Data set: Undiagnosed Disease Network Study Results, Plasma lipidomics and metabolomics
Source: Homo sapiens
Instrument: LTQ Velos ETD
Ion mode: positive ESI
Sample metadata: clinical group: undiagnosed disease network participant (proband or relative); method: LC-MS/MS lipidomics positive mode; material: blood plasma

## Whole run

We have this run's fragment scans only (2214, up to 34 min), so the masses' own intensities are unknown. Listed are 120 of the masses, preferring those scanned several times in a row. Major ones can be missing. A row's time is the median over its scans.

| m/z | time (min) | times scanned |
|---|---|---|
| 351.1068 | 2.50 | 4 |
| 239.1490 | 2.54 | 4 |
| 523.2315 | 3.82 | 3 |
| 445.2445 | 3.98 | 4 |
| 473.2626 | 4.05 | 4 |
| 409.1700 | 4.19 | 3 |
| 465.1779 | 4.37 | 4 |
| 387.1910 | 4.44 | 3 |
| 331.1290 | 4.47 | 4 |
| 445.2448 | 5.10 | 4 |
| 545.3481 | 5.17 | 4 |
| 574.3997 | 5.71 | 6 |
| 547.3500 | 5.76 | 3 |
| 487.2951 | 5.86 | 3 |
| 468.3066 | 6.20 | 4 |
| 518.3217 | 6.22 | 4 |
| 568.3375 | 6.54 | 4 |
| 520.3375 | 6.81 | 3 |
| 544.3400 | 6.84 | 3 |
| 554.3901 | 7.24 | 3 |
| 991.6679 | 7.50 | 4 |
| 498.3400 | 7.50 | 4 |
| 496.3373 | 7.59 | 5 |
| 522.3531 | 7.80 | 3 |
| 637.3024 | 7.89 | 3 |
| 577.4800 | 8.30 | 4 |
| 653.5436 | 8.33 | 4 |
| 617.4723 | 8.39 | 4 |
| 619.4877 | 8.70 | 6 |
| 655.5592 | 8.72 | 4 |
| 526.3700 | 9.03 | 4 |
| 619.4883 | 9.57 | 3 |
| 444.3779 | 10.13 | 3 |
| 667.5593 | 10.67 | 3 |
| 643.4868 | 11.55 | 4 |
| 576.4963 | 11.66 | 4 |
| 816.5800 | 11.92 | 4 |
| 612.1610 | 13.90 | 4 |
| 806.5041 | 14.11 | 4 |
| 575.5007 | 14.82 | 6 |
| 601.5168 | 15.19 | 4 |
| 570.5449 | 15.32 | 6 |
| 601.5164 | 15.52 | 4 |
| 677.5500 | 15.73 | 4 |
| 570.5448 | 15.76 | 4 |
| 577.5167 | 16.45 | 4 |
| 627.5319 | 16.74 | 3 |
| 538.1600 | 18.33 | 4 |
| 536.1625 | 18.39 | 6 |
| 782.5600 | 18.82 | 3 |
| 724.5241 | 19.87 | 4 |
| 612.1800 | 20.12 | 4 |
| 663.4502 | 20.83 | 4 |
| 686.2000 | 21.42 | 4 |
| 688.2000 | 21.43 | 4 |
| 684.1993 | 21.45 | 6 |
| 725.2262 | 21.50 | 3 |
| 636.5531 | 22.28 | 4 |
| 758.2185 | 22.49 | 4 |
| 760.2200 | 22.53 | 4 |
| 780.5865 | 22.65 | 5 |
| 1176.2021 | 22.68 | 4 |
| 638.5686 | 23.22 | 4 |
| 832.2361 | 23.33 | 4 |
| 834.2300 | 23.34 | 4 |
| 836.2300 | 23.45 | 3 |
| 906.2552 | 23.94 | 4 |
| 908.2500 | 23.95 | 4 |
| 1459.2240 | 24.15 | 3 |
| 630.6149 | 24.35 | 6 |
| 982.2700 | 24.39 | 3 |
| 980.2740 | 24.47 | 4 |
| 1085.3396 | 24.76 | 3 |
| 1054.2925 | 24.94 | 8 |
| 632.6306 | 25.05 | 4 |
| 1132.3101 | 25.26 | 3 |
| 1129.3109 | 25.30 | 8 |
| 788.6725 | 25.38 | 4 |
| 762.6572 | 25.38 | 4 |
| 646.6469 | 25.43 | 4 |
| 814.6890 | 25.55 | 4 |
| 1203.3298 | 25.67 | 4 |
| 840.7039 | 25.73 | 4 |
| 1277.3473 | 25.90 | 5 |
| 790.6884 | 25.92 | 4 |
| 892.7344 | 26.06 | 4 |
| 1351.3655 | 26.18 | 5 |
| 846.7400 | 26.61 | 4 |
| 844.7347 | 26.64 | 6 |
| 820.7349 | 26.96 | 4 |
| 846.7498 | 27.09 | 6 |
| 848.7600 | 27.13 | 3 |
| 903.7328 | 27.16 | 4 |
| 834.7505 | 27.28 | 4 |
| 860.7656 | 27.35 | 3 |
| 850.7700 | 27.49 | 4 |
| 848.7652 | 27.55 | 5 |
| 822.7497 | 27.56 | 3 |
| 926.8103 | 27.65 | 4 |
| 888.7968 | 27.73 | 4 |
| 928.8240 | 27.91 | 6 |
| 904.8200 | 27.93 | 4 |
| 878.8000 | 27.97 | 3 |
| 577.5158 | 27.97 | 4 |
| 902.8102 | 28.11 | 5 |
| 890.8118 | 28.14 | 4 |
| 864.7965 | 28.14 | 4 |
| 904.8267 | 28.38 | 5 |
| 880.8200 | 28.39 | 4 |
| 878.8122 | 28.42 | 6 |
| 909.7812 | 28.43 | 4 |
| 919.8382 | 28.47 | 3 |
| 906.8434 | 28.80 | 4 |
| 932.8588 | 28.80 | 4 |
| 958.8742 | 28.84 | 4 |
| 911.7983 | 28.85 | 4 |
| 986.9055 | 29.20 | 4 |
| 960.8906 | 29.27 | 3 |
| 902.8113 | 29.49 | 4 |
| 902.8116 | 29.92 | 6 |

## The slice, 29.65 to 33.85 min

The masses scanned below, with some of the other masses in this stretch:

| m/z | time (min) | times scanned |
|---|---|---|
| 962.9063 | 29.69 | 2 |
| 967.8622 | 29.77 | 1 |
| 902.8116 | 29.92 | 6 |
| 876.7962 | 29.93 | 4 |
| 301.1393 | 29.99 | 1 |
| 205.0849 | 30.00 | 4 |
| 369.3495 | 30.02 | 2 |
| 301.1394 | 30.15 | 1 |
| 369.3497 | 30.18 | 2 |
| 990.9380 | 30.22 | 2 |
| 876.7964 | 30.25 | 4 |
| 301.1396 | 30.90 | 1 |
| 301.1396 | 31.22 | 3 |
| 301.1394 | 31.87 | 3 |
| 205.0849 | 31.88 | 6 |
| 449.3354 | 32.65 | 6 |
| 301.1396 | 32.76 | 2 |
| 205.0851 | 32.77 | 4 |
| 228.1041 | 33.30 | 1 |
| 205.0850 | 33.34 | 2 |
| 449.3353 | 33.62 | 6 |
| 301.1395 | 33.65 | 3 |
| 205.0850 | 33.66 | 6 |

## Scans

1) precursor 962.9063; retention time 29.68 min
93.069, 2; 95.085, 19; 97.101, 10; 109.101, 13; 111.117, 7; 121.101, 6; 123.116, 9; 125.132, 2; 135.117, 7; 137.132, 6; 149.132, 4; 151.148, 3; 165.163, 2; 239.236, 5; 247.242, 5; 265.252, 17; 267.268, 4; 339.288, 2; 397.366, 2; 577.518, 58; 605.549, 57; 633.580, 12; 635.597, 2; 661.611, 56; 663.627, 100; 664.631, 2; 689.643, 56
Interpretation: triacylglycerol; TG 58:1; C61H116O6; [M+NH4]+.
Peak assignments: 95.085 = C7H11+; 97.101 = C7H13+; 109.101 = C8H13+; 111.117 = C8H15+; 121.101 = C9H13+; 123.116 = C9H15+; 135.117 = C10H15+; 137.132 = C10H17+; 239.236 = C16H31O+; 247.242 = C18H31+; 265.252 = C18H33O+; 577.518 = C37H69O4+; 605.549 = C39H73O4+; 633.580 = C41H77O4+; 661.611 = C43H81O4+; 663.627 = C43H83O4+; 689.643 = C45H85O4+

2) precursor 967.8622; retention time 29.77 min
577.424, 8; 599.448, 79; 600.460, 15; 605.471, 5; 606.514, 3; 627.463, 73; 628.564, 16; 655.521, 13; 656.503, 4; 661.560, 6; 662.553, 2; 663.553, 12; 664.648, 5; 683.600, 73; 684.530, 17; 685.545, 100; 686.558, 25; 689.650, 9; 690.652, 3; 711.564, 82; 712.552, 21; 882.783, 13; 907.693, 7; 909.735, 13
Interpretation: Comes out with scan 1, and the two masses fit one molecule, C61H116O6, as [M+NH4]+ there and [M+Na]+ here. So this ion is probably C61H116NaO6+.

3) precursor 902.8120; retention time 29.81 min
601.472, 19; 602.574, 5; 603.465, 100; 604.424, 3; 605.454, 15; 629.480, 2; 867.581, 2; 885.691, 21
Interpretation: Best ion formula, uncertain: C57H108NO6+. Much of the strong signal is not assigned to this ion.

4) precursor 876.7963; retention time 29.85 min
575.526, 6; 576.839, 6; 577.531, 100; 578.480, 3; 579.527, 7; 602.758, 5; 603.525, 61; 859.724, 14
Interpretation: Ion formula C55H106NO6+; adduct and structure open. A better scan would help confirm this.

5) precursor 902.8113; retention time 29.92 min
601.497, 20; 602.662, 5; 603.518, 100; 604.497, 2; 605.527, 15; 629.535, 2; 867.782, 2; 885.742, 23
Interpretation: Best ion formula, uncertain: C57H108NO6+. (p = 0.64).
Peak assignments: 603.518 = C38H69NO4+•

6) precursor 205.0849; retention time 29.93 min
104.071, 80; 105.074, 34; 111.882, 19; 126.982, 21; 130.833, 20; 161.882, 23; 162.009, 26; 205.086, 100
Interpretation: Ion formula C12H13O3+; adduct and structure open. A better scan would help confirm this.

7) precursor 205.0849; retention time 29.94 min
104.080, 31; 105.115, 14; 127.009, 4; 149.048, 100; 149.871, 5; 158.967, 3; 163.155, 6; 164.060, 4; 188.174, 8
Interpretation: Likely siloxane background ion. A better scan would help confirm this. (p = 0.93)

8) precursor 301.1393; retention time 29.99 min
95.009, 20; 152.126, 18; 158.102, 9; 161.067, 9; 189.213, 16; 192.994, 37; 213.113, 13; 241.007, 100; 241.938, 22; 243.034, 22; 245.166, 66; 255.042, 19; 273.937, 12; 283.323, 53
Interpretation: Best ion formula, uncertain: C16H22NaO4+. A better scan would help confirm this.

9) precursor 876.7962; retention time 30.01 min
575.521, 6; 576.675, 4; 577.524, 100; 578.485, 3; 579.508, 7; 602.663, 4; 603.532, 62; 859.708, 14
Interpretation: Ion formula C55H106NO6+; adduct and structure open.

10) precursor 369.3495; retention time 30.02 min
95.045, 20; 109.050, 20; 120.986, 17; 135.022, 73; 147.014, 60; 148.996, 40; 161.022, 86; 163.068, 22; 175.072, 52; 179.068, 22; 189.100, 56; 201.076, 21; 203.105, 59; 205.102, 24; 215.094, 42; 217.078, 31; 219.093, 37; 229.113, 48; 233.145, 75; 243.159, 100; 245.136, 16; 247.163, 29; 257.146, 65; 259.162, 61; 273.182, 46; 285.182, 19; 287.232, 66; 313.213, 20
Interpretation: Ion formula C27H45+; adduct and structure open. A better scan would help confirm this. Much of the strong signal is not assigned to this ion.

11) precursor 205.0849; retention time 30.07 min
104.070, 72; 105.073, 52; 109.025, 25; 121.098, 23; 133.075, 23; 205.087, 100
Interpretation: Best ion formula, uncertain: C12H13O3+. A better scan would help confirm this.

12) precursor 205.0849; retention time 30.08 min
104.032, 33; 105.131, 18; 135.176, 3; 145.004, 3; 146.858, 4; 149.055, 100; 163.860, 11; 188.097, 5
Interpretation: Ion formula C12H13O3+; adduct and structure open. A better scan would help confirm this. Much of the strong signal is not assigned to this ion.

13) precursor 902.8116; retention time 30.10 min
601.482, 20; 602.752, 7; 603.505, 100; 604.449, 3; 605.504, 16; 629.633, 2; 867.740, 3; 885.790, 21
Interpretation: Ion formula C57H108NO6+; adduct and structure open. A better scan would help confirm this. Much of the strong signal is not assigned to this ion.

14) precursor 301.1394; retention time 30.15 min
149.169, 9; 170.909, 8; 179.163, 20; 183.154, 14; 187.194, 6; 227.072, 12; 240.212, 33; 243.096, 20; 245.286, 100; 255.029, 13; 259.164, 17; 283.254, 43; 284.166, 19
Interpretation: Best ion formula, uncertain: C16H22NaO4+. A better scan would help confirm this.

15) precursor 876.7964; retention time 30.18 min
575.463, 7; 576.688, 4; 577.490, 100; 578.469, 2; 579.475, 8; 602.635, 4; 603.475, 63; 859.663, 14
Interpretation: Ion formula C55H106NO6+; adduct and structure open. A better scan would help confirm this. Much of the strong signal is not assigned to this ion.

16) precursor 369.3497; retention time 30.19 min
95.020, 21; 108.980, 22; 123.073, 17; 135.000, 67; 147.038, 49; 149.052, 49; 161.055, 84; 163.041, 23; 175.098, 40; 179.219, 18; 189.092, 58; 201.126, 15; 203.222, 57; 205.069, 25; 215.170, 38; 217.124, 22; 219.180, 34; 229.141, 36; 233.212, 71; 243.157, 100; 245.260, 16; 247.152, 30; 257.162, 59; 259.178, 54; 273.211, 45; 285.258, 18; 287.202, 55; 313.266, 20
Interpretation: Ion formula C27H45+; adduct and structure open. A better scan would help confirm this. Much of the strong signal is not assigned to this ion.

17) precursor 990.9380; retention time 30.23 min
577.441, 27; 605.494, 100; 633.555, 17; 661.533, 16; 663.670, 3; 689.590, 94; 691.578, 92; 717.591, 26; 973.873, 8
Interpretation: Best ion formula, uncertain: C63H124NO6+. Much of the strong signal is not assigned to this ion.

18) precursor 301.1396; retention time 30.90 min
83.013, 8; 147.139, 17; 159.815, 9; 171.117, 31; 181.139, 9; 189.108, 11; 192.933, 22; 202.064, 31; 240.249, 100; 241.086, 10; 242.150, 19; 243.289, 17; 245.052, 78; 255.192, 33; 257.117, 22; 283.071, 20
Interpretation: Best ion formula, uncertain: C16H22NaO4+. A better scan would help confirm this.

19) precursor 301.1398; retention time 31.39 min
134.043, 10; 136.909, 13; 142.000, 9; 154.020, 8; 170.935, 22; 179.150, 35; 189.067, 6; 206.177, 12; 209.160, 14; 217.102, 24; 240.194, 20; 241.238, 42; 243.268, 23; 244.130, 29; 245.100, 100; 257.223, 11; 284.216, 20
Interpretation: Best ion formula, uncertain: C16H22NaO4+. A better scan would help confirm this.

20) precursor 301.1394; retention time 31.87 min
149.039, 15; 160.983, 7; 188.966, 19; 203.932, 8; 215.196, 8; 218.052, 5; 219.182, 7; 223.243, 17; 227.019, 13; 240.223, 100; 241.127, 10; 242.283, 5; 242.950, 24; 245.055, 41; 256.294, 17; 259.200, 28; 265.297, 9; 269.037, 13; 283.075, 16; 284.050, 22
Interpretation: Best ion formula, uncertain: C16H22NaO4+. A better scan would help confirm this.

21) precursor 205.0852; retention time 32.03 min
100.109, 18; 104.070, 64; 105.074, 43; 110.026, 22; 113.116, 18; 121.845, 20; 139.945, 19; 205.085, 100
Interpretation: Best ion formula, uncertain: C12H13O3+. A better scan would help confirm this.

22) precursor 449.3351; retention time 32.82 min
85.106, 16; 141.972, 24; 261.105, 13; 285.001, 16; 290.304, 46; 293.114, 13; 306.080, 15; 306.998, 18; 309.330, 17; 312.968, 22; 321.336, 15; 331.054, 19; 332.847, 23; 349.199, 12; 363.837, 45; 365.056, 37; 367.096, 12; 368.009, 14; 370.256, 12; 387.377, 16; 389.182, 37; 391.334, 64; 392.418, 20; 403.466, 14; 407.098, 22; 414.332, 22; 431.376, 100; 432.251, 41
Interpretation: Best ion formula, uncertain: C26H45N2O4+. A better scan would help confirm this. Much of the strong signal is not assigned to this ion.

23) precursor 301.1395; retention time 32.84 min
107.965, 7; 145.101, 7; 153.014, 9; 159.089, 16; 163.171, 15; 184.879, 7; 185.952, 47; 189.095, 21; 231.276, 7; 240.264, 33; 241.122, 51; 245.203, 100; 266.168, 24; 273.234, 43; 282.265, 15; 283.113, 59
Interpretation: Best ion formula, uncertain: C16H22NaO4+. A better scan would help confirm this.

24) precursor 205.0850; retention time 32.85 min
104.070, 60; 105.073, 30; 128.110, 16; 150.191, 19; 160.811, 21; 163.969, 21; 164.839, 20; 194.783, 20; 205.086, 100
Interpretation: Best ion formula, uncertain: C12H13O3+. A better scan would help confirm this.

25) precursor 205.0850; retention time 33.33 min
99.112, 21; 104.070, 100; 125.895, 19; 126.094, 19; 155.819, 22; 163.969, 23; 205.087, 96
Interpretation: Best ion formula, uncertain: C12H13O3+. A better scan would help confirm this.

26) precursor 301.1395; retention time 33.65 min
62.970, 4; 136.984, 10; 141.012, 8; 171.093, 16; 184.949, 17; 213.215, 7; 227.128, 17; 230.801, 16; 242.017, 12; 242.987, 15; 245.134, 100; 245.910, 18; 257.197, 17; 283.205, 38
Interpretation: Best ion formula, uncertain: C16H22NaO4+. A better scan would help confirm this.

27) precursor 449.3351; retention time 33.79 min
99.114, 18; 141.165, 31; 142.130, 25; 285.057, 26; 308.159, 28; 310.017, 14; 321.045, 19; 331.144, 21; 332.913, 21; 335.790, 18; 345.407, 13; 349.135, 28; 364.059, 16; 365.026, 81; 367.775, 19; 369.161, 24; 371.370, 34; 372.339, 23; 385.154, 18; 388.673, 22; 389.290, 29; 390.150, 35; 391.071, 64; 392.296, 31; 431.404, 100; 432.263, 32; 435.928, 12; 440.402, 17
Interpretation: Best ion formula, uncertain: C26H45N2O4+. A better scan would help confirm this. Much of the strong signal is not assigned to this ion.

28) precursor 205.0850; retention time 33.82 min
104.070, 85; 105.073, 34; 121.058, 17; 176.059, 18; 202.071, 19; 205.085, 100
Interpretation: Best ion formula, uncertain: C12H13O3+. A better scan would help confirm this.

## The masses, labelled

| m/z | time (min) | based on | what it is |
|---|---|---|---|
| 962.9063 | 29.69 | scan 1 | TG 58:1, C61H116O6 [M+NH4]+ |
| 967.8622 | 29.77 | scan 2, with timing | probably [M+Na]+ of the molecule that gives 962.9063 (TG 58:1) |
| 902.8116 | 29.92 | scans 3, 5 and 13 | tentatively C57H108NO6+ (the spectrum may be mixed) |
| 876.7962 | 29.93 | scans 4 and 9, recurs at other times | probably C55H106NO6+ (perhaps background, or a peak's tail) |
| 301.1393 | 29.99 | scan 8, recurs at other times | tentatively C16H22NaO4+ (perhaps background, or a peak's tail) |
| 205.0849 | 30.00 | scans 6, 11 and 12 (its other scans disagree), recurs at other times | probably C12H13O3+ (perhaps background, or a peak's tail) |
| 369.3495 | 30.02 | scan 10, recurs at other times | probably C27H45+ (the spectrum may be mixed) (perhaps background, or a peak's tail) |
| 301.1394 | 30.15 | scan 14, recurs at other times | tentatively C16H22NaO4+ (perhaps background, or a peak's tail) |
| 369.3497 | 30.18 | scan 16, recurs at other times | probably C27H45+ (the spectrum may be mixed) (perhaps background, or a peak's tail) |
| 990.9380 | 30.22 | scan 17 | tentatively C63H124NO6+ (the spectrum may be mixed) |
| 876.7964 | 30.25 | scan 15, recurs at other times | probably C55H106NO6+ (the spectrum may be mixed) (perhaps background, or a peak's tail) |
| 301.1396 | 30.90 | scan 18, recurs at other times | tentatively C16H22NaO4+ (perhaps background, or a peak's tail) |
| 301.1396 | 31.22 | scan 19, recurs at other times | tentatively C16H22NaO4+ (perhaps background, or a peak's tail) |
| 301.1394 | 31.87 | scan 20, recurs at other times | tentatively C16H22NaO4+ (perhaps background, or a peak's tail) |
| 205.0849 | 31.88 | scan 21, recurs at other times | tentatively C12H13O3+ (perhaps background, or a peak's tail) |
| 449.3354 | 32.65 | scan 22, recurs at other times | tentatively C26H45N2O4+ (the spectrum may be mixed) (perhaps background, or a peak's tail) |
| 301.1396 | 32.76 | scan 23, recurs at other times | tentatively C16H22NaO4+ (perhaps background, or a peak's tail) |
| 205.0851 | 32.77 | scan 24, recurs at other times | tentatively C12H13O3+ (perhaps background, or a peak's tail) |
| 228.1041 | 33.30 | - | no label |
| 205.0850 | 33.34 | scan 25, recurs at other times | tentatively C12H13O3+ (perhaps background, or a peak's tail) |
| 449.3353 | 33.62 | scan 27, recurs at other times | tentatively C26H45N2O4+ (the spectrum may be mixed) (perhaps background, or a peak's tail) |
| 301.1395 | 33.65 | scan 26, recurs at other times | tentatively C16H22NaO4+ (perhaps background, or a peak's tail) |
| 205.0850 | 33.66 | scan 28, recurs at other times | tentatively C12H13O3+ (perhaps background, or a peak's tail) |

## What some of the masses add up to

- At 29.69 min, 2 masses probably come from one molecule, TG 58:1 (C61H116O6): 962.9063 [M+NH4]+ and 967.8622 [M+Na]+.